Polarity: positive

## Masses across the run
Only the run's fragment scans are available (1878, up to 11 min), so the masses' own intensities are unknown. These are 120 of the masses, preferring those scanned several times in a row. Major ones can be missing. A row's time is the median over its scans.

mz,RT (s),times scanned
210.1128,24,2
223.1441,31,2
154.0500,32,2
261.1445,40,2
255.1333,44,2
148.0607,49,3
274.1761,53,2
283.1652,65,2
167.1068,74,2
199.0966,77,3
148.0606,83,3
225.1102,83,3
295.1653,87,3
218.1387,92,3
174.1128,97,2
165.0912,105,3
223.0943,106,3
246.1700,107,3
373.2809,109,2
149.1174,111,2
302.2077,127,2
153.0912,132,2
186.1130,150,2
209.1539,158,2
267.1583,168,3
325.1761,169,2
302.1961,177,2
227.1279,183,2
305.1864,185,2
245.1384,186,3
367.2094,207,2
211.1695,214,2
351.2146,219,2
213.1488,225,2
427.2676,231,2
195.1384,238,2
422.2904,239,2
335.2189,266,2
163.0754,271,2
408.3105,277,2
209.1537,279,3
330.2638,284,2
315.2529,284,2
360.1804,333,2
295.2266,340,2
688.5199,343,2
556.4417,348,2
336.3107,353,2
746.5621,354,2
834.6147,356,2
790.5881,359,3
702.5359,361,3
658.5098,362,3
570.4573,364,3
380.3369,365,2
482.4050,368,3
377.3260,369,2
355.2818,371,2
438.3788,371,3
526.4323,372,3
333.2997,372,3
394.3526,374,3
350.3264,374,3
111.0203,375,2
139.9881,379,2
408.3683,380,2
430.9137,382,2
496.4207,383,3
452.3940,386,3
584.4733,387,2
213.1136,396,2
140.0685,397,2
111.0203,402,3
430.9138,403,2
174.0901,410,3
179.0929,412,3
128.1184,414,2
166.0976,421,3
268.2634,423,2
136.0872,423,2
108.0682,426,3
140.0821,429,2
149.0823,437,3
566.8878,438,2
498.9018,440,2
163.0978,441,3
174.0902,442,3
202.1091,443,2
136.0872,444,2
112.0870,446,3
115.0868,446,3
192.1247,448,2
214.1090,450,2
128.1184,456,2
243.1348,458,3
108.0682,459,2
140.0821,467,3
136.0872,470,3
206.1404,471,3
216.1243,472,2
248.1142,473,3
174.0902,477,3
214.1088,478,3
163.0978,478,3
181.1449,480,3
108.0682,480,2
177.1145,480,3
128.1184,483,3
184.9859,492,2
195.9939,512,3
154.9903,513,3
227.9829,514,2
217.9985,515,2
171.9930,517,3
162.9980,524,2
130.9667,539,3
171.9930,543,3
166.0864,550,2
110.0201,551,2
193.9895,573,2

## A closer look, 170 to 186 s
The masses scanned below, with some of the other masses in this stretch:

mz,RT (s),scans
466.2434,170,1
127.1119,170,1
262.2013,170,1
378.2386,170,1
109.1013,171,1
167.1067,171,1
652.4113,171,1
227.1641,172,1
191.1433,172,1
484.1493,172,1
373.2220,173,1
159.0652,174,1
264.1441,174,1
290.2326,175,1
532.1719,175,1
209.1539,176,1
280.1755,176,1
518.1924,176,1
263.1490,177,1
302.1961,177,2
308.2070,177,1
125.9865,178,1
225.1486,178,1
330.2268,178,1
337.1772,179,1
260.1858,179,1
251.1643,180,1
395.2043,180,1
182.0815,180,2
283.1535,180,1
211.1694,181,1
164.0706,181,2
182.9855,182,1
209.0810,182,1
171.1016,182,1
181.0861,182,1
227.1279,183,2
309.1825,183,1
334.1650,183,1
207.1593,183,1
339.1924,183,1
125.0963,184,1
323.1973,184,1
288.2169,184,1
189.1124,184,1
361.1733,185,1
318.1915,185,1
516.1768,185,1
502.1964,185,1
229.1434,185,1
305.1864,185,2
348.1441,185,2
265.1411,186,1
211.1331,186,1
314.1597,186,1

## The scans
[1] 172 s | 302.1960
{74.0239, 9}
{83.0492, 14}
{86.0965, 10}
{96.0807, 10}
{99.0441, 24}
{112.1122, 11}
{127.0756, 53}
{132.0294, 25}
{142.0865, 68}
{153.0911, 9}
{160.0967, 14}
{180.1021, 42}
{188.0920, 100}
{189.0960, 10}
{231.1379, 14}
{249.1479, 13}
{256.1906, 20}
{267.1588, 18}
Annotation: Ion C15H28NO5+, likely [M+H]+ of C15H27NO5; structure open. Likely class: Carboxylic acids and derivatives.
Fragment ions: m/z 74.0239 C2H4NO2+; m/z 83.0492 C5H7O+; m/z 86.0965 C5H12N+; m/z 96.0807 C6H10N+; m/z 99.0441 C5H7O2+; m/z 112.1122 C7H14N+; m/z 127.0756 C7H11O2+; m/z 132.0294 C4H6NO4+; m/z 142.0865 C7H12NO2+; m/z 153.0911 C9H13O2+; m/z 160.0967 C7H14NO3+; m/z 188.0920 C8H14NO4+; m/z 231.1379 C15H19O2+; m/z 249.1479 C15H21O3+ (2 H2O + NH3 lost); m/z 256.1906 C14H26NO3+ (CH2O2 lost); m/z 267.1588 C15H23O4+ (H2O + NH3 lost)

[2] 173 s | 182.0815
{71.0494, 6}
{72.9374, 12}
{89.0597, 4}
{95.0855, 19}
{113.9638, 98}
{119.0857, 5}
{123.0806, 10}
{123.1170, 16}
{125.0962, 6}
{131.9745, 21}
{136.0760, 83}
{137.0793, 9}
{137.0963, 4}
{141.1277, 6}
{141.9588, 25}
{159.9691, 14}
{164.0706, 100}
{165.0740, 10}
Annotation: Ion C9H12NO3+, likely [M+H]+ of C9H11NO3; structure open.
Fragment ions: m/z 71.0494 C4H7O+; m/z 89.0597 C4H9O2+ (C5H3NO lost); m/z 95.0855 C7H11+ (C2HNO3 lost); m/z 123.0806 C8H11O+ (CHNO2 lost); m/z 136.0760 C8H10NO+ (CH2O2 lost); m/z 164.0706 C9H10NO2+ (H2O lost)

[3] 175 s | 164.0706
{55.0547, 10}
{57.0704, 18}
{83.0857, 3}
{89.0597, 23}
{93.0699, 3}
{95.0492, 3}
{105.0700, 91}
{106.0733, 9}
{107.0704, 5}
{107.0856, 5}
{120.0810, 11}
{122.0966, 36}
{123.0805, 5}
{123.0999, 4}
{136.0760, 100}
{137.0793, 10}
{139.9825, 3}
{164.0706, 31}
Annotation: The ion is C9H10NO2+. This scan alone may not settle the call.
Fragment ions: m/z 55.0547 C4H7+; m/z 105.0700 C8H9+ (CHNO2 lost); m/z 120.0810 C8H10N+ (CO2 lost); m/z 136.0760 C8H10NO+ (CO lost); m/z 164.0706 C9H10NO2+ (precursor)

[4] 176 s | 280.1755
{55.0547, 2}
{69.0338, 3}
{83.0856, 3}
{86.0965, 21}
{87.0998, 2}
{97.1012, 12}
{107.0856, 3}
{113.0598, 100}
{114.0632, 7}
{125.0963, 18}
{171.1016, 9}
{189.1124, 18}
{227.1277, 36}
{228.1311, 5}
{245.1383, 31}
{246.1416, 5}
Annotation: The ion is C12H26NO6+.
Fragment ions: m/z 97.1012 C7H13+; m/z 113.0598 C6H9O2+; m/z 125.0963 C8H13O+; m/z 171.1016 C9H15O3+; m/z 189.1124 C9H17O4+ (C3H9NO2 lost); m/z 227.1277 C12H19O4+ (2 H2O + NH3 lost); m/z 245.1383 C12H21O5+ (H2O + NH3 lost)

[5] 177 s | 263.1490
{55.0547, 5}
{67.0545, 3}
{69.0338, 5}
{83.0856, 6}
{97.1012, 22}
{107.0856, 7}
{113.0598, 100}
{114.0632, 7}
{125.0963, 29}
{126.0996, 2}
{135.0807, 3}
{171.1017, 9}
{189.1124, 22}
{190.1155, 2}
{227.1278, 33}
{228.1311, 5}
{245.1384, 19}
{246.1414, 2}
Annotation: Ion C12H23O6+, likely [M+H]+ of C12H22O6; structure open.
Fragment ions: m/z 55.0547 C4H7+; m/z 69.0338 C4H5O+; m/z 83.0856 C6H11+; m/z 97.1012 C7H13+; m/z 107.0856 C8H11+; m/z 113.0598 C6H9O2+; m/z 125.0963 C8H13O+; m/z 171.1017 C9H15O3+ (C3H8O3 lost); m/z 189.1124 C9H17O4+ (C3H6O2 lost); m/z 227.1278 C12H19O4+ (2 H2O lost); m/z 245.1384 C12H21O5+ (H2O lost)

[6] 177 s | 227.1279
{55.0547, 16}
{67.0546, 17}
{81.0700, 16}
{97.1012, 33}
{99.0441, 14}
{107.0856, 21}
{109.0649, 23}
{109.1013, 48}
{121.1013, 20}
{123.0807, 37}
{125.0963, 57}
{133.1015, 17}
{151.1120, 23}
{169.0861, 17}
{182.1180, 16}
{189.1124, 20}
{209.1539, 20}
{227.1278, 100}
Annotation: Formula only (level 4): ion C12H19O4+; adduct uncertain.
Fragment ions: m/z 55.0547 C4H7+; m/z 67.0546 C5H7+; m/z 81.0700 C6H9+; m/z 97.1012 C7H13+; m/z 99.0441 C5H7O2+; m/z 107.0856 C8H11+; m/z 109.0649 C7H9O+; m/z 109.1013 C8H13+; m/z 121.1013 C9H13+; m/z 123.0807 C8H11O+; m/z 125.0963 C8H13O+; m/z 133.1015 C10H13+ (C2H6O4 lost); m/z 151.1120 C10H15O+ (C2H4O3 lost); m/z 169.0861 C9H13O3+ (C3H6O lost); m/z 189.1124 C9H17O4+ (C3H2 lost); m/z 227.1278 C12H19O4+ (precursor)

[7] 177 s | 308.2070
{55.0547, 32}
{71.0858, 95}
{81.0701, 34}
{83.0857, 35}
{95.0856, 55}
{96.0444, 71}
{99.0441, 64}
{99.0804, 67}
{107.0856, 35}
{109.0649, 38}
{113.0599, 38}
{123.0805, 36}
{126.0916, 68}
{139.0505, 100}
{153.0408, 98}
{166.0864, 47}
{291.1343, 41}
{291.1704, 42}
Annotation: Ion formula probably C14H30NO6+. This scan alone may not settle the call.
Fragment ions: m/z 55.0547 C4H7+; m/z 71.0858 C5H11+; m/z 81.0701 C6H9+; m/z 83.0857 C6H11+; m/z 95.0856 C7H11+; m/z 96.0444 C5H6NO+; m/z 99.0441 C5H7O2+; m/z 99.0804 C6H11O+; m/z 107.0856 C8H11+; m/z 109.0649 C7H9O+; m/z 113.0599 C6H9O2+; m/z 123.0805 C8H11O+; m/z 126.0916 C7H12NO+; m/z 166.0864 C9H12NO2+

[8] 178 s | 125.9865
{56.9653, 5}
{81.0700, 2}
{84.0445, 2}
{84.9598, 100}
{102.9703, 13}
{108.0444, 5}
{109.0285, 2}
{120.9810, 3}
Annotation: Reads as calcium adduct ion (CaC3H4NO2+).

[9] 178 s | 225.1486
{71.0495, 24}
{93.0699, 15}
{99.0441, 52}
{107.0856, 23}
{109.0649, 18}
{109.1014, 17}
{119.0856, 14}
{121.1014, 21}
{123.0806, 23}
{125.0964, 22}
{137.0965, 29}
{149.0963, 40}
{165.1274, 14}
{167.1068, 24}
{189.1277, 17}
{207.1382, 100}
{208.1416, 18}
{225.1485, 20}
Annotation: The ion is C13H21O3+.
Fragment ions: m/z 71.0495 C4H7O+; m/z 93.0699 C7H9+; m/z 99.0441 C5H7O2+; m/z 107.0856 C8H11+; m/z 109.0649 C7H9O+; m/z 109.1014 C8H13+; m/z 119.0856 C9H11+; m/z 121.1014 C9H13+; m/z 123.0806 C8H11O+; m/z 125.0964 C8H13O+; m/z 137.0965 C9H13O+ (C4H8O2 lost); m/z 149.0963 C10H13O+ (C3H8O2 lost); m/z 165.1274 C11H17O+ (C2H4O2 lost); m/z 167.1068 C10H15O2+ (C3H6O lost); m/z 189.1277 C13H17O+ (2 H2O lost); m/z 207.1382 C13H19O2+ (H2O lost); m/z 225.1485 C13H21O3+ (precursor)

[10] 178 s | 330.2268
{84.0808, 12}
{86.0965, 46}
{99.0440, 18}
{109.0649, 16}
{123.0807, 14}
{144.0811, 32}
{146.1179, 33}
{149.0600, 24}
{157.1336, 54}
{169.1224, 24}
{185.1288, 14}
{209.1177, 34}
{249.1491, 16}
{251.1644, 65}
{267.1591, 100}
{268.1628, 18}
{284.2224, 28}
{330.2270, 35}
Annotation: The ion is C17H32NO5+. This scan alone may not settle the call.
Fragment ions: m/z 84.0808 C5H10N+; m/z 86.0965 C5H12N+; m/z 99.0440 C5H7O2+; m/z 109.0649 C7H9O+; m/z 123.0807 C8H11O+; m/z 144.0811 C10H10N+; m/z 146.1179 C7H16NO2+; m/z 149.0600 C9H9O2+; m/z 169.1224 C10H17O2+; m/z 249.1491 C15H21O3+; m/z 251.1644 C15H23O3+; m/z 267.1591 C15H23O4+; m/z 284.2224 C16H30NO3+ (CH2O2 lost); m/z 330.2270 C17H32NO5+ (precursor)
Ranked candidates for C17H28O5 [M+NH4]+: Arteether, CCOC1OC2OC3(C)CCC4C(C)CCC(C1C)C24OO3 (0.16); 2-[2-(2-hydroxyethoxy)ethoxy]ethyl adamantane-1-carboxylate, O=C(OCCOCCOCCO)C12CC3CC(CC(C3)C1)C2 (0.03); 11-(2-hydroxy-3,4-dimethyl-5-oxofuran-2-yl)undecanoic acid, CC1=C(C)C(O)(CCCCCCCCCCC(=O)O)OC1=O (0.03); not listed (0.78)

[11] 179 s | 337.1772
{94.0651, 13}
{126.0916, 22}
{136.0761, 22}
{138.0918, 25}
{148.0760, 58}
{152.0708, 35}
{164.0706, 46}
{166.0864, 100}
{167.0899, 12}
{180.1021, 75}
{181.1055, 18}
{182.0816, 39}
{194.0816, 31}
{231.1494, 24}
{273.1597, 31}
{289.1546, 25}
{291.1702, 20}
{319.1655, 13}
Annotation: Ion formula probably C17H25N2O5+. This scan alone may not settle the call.
Fragment ions: m/z 94.0651 C6H8N+; m/z 126.0916 C7H12NO+; m/z 136.0761 C8H10NO+; m/z 138.0918 C8H12NO+; m/z 148.0760 C9H10NO+; m/z 152.0708 C8H10NO2+; m/z 164.0706 C9H10NO2+; m/z 166.0864 C9H12NO2+; m/z 180.1021 C10H14NO2+; m/z 182.0816 C9H12NO3+; m/z 194.0816 C10H12NO3+; m/z 231.1494 C14H19N2O+; m/z 273.1597 C16H21N2O2+ (CH2O2 + H2O lost); m/z 289.1546 C16H21N2O3+ (CH4O2 lost); m/z 291.1702 C16H23N2O3+ (CH2O2 lost); m/z 319.1655 C17H23N2O4+ (H2O lost)

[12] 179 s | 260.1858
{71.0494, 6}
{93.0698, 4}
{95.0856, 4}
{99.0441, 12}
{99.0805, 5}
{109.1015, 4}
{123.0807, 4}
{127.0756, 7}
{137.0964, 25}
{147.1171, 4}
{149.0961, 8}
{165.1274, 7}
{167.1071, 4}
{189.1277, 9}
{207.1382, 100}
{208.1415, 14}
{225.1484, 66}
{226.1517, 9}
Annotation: Ion C13H26NO4+, likely [M+NH4]+ of C13H22O4; structure open.
Fragment ions: m/z 71.0494 C4H7O+; m/z 93.0698 C7H9+; m/z 99.0441 C5H7O2+; m/z 99.0805 C6H11O+; m/z 123.0807 C8H11O+; m/z 127.0756 C7H11O2+; m/z 137.0964 C9H13O+; m/z 147.1171 C11H15+; m/z 149.0961 C10H13O+; m/z 165.1274 C11H17O+; m/z 189.1277 C13H17O+; m/z 207.1382 C13H19O2+ (2 H2O + NH3 lost); m/z 225.1484 C13H21O3+ (H2O + NH3 lost)

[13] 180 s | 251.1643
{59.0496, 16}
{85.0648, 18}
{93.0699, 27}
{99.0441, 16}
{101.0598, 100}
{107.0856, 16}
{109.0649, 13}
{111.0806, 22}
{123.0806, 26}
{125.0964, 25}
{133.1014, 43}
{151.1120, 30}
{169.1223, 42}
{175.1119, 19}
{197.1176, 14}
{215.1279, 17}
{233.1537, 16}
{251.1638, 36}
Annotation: The ion is C15H23O3+.
Fragment ions: m/z 59.0496 C3H7O+; m/z 85.0648 C5H9O+; m/z 93.0699 C7H9+; m/z 99.0441 C5H7O2+; m/z 101.0598 C5H9O2+; m/z 107.0856 C8H11+; m/z 109.0649 C7H9O+; m/z 111.0806 C7H11O+; m/z 123.0806 C8H11O+; m/z 125.0964 C8H13O+; m/z 133.1014 C10H13+; m/z 151.1120 C10H15O+; m/z 169.1223 C10H17O2+ (C5H6O lost); m/z 175.1119 C12H15O+ (C3H8O2 lost); m/z 197.1176 C11H17O3+ (C4H6 lost); m/z 233.1537 C15H21O2+ (H2O lost); m/z 251.1638 C15H23O3+ (precursor)

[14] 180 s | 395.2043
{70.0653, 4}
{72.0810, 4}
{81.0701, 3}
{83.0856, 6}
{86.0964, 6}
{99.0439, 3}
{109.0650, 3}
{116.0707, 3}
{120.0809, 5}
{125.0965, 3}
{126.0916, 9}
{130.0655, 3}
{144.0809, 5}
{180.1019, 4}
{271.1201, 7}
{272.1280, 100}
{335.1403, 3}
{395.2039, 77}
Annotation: The ion is C19H32NaO7+. Another ion of the same compound would help confirm this.

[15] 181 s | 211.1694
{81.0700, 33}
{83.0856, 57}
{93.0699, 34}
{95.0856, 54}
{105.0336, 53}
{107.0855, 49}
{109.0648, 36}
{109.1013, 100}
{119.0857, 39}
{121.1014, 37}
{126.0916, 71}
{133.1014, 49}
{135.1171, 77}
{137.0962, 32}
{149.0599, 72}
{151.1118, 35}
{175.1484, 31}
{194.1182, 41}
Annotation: Precursor loses 2 H2O to 175.1484. Low-mass fragments fit 151.1118 C10H15O+, 137.0962 C9H13O+, 135.1171 C10H15+, 121.1014 C9H13+, 109.1013 C8H13+, 109.0648 C7H9O+, 107.0855 C8H11+, 95.0856 C7H11+, 93.0699 C7H9+, 83.0856 C6H11+, 81.0700 C6H9+. Formula: undetermined. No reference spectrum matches.

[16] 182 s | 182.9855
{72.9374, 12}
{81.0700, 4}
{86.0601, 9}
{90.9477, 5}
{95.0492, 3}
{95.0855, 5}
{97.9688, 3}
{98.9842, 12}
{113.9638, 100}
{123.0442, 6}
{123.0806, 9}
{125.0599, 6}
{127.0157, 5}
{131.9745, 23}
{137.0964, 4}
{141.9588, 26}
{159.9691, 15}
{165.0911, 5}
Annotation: Likely inorganic or metal-containing ion.

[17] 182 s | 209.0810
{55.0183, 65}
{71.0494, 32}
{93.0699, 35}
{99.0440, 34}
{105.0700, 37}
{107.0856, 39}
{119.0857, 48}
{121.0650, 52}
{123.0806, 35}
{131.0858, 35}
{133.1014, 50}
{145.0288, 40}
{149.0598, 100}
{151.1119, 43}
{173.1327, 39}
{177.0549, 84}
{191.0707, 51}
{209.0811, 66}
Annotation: The ion is C11H13O4+.
Fragment ions: m/z 55.0183 C3H3O+; m/z 71.0494 C4H7O+; m/z 93.0699 C7H9+; m/z 99.0440 C5H7O2+; m/z 105.0700 C8H9+; m/z 107.0856 C8H11+; m/z 119.0857 C9H11+ (C2H2O4 lost); m/z 121.0650 C8H9O+ (C3H4O3 lost); m/z 123.0806 C8H11O+ (C3H2O3 lost); m/z 131.0858 C10H11+ (CH2O4 lost); m/z 145.0288 C9H5O2+; m/z 149.0598 C9H9O2+ (C2H4O2 lost); m/z 177.0549 C10H9O3+ (CH4O lost); m/z 191.0707 C11H11O3+ (H2O lost); m/z 209.0811 C11H13O4+ (precursor)

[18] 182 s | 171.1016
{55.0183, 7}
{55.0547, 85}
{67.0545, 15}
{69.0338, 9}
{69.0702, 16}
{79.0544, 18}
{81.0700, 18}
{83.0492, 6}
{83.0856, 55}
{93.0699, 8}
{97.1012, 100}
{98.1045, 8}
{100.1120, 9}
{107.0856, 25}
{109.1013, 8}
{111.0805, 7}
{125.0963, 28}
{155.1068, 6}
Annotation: The ion is C9H15O3+. Likely class: Lactones.
Fragment ions: m/z 55.0183 C3H3O+; m/z 55.0547 C4H7+; m/z 67.0545 C5H7+; m/z 69.0338 C4H5O+; m/z 69.0702 C5H9+; m/z 79.0544 C6H7+ (C3H8O3 lost); m/z 81.0700 C6H9+ (C3H6O3 lost); m/z 83.0492 C5H7O+ (C4H8O2 lost); m/z 83.0856 C6H11+ (C3H4O3 lost); m/z 93.0699 C7H9+ (C2H6O3 lost); m/z 97.1012 C7H13+ (C2H2O3 lost); m/z 107.0856 C8H11+ (CH2O2 + H2O lost); m/z 109.1013 C8H13+ (CH2O3 lost); m/z 111.0805 C7H11O+ (C2H4O2 lost); m/z 125.0963 C8H13O+ (CH2O2 lost)

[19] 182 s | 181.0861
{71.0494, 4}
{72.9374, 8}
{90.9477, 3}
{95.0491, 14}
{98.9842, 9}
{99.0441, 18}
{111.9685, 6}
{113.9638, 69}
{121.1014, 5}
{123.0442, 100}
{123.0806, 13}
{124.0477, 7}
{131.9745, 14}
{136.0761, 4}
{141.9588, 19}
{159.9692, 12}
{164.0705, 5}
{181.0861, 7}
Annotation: The ion is C10H13O3+.
Fragment ions: m/z 95.0491 C6H7O+ (C4H6O2 lost); m/z 99.0441 C5H7O2+ (C5H6O lost); m/z 123.0442 C7H7O2+ (C3H6O lost); m/z 123.0806 C8H11O+ (C2H2O2 lost); m/z 181.0861 C10H13O3+ (precursor)

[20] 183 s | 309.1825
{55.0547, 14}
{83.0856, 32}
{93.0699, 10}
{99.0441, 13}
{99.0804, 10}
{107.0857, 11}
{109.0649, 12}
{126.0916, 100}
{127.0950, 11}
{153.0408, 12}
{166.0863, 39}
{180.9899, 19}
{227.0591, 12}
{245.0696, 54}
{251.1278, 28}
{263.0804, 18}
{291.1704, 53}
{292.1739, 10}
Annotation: Ion formula probably C14H30O5P+. The call may need more than this one scan. Some main peaks are unassigned, so the spectrum may be mixed.

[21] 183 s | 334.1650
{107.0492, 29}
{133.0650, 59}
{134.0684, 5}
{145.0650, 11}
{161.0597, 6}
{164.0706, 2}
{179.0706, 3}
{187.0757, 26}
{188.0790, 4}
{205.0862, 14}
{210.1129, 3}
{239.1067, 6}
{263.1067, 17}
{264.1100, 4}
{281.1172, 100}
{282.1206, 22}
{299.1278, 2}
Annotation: Ion C18H24NO5+, likely [M+NH4]+ of C18H20O5; structure open.
Fragment ions: m/z 107.0492 C7H7O+; m/z 133.0650 C9H9O+; m/z 145.0650 C10H9O+; m/z 161.0597 C10H9O2+; m/z 187.0757 C12H11O2+; m/z 205.0862 C12H13O3+; m/z 239.1067 C16H15O2+; m/z 263.1067 C18H15O2+; m/z 281.1172 C18H17O3+ (2 H2O + NH3 lost)

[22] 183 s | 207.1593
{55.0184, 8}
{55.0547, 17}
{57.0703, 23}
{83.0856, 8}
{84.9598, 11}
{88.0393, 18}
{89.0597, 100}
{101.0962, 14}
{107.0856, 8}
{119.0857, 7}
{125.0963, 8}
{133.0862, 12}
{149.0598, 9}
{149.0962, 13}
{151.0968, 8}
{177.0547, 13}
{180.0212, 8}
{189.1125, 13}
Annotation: [M+H]+ of C10H22O4; probably Triethylene glycol monobutyl ether, CCCCOCCOCCOCCO or a near isomer. Likely class: Organooxygen compounds.
Fragment ions: m/z 55.0184 C3H3O+; m/z 55.0547 C4H7+; m/z 57.0703 C4H9+; m/z 83.0856 C6H11+; m/z 89.0597 C4H9O2+; m/z 101.0962 C6H13O+; m/z 107.0856 C8H11+; m/z 119.0857 C9H11+; m/z 125.0963 C8H13O+; m/z 133.0862 C6H13O3+ (C4H10O lost); m/z 151.0968 C6H15O4+ (C4H8 lost)
Ranked candidates for C10H22O4 [M+H]+: Triethylene glycol monobutyl ether, CCCCOCCOCCOCCO (0.49); not listed (0.51)

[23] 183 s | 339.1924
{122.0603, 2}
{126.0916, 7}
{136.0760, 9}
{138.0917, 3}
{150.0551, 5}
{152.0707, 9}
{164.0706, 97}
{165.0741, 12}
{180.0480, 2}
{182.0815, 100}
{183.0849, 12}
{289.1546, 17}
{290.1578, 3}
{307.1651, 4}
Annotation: Low-mass fragments fit 152.0707 C8H10NO2+, 136.0760 C8H10NO+, 126.0916 C7H12NO+. Ranked ion formulas (unconfirmed): C17H27N2O5+ 0.17. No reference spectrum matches.

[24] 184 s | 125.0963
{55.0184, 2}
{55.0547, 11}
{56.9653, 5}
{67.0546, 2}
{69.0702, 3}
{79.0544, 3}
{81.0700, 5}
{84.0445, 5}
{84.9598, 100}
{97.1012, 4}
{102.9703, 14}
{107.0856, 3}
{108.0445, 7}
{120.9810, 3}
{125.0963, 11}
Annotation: Ion formula probably C8H13O+. May be an in-source fragment. Some main peaks are unassigned, so the spectrum may be mixed.

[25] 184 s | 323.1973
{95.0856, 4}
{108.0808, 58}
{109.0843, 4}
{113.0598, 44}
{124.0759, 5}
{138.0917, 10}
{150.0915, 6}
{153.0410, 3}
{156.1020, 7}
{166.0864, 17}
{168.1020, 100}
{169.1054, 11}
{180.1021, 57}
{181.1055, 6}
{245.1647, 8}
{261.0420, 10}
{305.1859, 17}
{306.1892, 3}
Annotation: Ion formula probably C17H27N2O4+.
Fragment ions: m/z 108.0808 C7H10N+; m/z 113.0598 C6H9O2+; m/z 124.0759 C7H10NO+; m/z 138.0917 C8H12NO+; m/z 150.0915 C9H12NO+; m/z 156.1020 C8H14NO2+; m/z 166.0864 C9H12NO2+; m/z 168.1020 C9H14NO2+; m/z 180.1021 C10H14NO2+; m/z 245.1647 C15H21N2O+ (C2H6O3 lost); m/z 305.1859 C17H25N2O3+ (H2O lost)

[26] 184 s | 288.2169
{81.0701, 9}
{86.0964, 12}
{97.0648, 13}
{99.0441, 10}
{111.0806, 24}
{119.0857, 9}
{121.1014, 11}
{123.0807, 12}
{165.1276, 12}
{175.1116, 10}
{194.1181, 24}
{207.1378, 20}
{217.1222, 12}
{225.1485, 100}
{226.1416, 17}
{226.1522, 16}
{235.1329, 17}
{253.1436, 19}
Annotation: Ion formula probably C15H30NO4+.
Fragment ions: m/z 81.0701 C6H9+; m/z 97.0648 C6H9O+; m/z 99.0441 C5H7O2+; m/z 111.0806 C7H11O+; m/z 119.0857 C9H11+; m/z 121.1014 C9H13+; m/z 123.0807 C8H11O+; m/z 175.1116 C12H15O+; m/z 207.1378 C13H19O2+; m/z 225.1485 C13H21O3+

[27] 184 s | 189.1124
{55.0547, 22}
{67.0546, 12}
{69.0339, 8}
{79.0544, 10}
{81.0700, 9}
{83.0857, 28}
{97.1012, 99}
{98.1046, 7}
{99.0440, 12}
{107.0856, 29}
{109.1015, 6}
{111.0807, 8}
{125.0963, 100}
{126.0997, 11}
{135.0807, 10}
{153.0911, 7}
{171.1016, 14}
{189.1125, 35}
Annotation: The ion is C9H17O4+. Likely class: Fatty Acyls. May be an in-source fragment.
Fragment ions: m/z 55.0547 C4H7+; m/z 67.0546 C5H7+; m/z 69.0339 C4H5O+; m/z 79.0544 C6H7+; m/z 81.0700 C6H9+; m/z 83.0857 C6H11+; m/z 97.1012 C7H13+ (C2H4O4 lost); m/z 99.0440 C5H7O2+ (C4H10O2 lost); m/z 107.0856 C8H11+; m/z 109.1015 C8H13+ (CH4O4 lost); m/z 111.0807 C7H11O+ (C2H6O3 lost); m/z 125.0963 C8H13O+ (CH2O2 + H2O lost); m/z 135.0807 C9H11O+ (3 H2O lost); m/z 153.0911 C9H13O2+ (2 H2O lost); m/z 171.1016 C9H15O3+ (H2O lost); m/z 189.1125 C9H17O4+ (precursor)

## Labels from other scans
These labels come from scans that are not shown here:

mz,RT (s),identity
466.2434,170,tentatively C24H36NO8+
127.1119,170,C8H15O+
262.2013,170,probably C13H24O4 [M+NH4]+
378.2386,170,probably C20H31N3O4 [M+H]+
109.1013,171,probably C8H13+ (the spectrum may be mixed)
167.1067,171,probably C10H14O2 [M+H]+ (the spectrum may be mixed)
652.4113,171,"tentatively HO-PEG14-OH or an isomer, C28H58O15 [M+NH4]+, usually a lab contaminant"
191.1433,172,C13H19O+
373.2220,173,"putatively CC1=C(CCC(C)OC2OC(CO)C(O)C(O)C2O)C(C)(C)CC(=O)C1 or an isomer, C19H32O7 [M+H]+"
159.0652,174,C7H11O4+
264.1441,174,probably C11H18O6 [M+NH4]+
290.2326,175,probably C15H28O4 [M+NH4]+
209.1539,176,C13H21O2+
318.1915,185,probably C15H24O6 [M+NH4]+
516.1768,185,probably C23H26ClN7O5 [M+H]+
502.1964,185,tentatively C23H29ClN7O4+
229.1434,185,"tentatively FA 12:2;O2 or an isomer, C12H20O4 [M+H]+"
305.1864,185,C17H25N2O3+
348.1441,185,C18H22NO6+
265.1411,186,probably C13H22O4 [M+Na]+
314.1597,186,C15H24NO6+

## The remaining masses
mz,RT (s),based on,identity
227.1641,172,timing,probably [M+H-H2O]+ of the molecule that gives 262.2013 (C13H24O4)
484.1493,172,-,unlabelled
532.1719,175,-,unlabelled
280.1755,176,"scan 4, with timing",probably [M+NH4]+ of the molecule that gives 263.1490 (C12H22O6)
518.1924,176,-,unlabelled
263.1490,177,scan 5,probably C12H22O6 [M+H]+
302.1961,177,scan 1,probably C15H27NO5 [M+H]+
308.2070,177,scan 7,tentatively C14H30NO6+
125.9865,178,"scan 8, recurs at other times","probably a calcium adduct ion (perhaps background, or a peak's tail)"
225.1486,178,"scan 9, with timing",probably [M+H-H2O]+ of the molecule that gives 260.1858 (C13H22O4)
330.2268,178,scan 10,probably C17H32NO5+
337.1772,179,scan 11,tentatively C17H25N2O5+
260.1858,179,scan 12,probably C13H22O4 [M+NH4]+
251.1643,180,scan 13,C15H23O3+
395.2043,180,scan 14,probably C19H32NaO7+
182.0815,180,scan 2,probably C9H11NO3 [M+H]+
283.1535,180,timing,probably [M+H-H2O]+ of the molecule that gives 318.1915 (C15H24O6)
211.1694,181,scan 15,unlabelled
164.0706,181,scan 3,probably C9H10NO2+
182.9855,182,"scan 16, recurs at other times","probably an inorganic or metal-containing ion (perhaps background, or a peak's tail)"
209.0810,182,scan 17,C11H13O4+
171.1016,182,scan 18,C9H15O3+
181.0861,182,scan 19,C10H13O3+
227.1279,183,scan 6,C12H19O4+
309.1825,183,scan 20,tentatively C14H30O5P+ (the spectrum may be mixed)
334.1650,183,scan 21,probably C18H20O5 [M+NH4]+
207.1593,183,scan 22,"likely Triethylene glycol monobutyl ether or an isomer, C10H22O4 [M+H]+, usually a lab contaminant"
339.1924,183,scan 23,unlabelled
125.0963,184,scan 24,tentatively C8H13O+ (the spectrum may be mixed)
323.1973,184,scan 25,tentatively C17H27N2O4+
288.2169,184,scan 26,tentatively C15H30NO4+
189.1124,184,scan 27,C9H17O4+
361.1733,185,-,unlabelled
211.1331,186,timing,probably [M+H-H2O]+ of the molecule that gives 229.1434 (tentatively FA 12:2;O2 or an isomer)

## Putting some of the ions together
- At 170 s, 2 masses probably come from one molecule, C13H24O4: 262.2013 [M+NH4]+ and 227.1641 [M+H-H2O]+.
- At 177 s, 2 masses probably come from one molecule, C12H22O6: 263.1490 [M+H]+ and 280.1755 [M+NH4]+.
- At 179 s, 2 masses probably come from one molecule, C13H22O4: 260.1858 [M+NH4]+ and 225.1486 [M+H-H2O]+.
- At 185 s, 2 masses probably come from one molecule, C15H24O6: 318.1915 [M+NH4]+ and 283.1535 [M+H-H2O]+.
- At 185 s, 2 masses probably come from one molecule, tentatively FA 12:2;O2 or an isomer (C12H20O4): 229.1434 [M+H]+ and 211.1331 [M+H-H2O]+.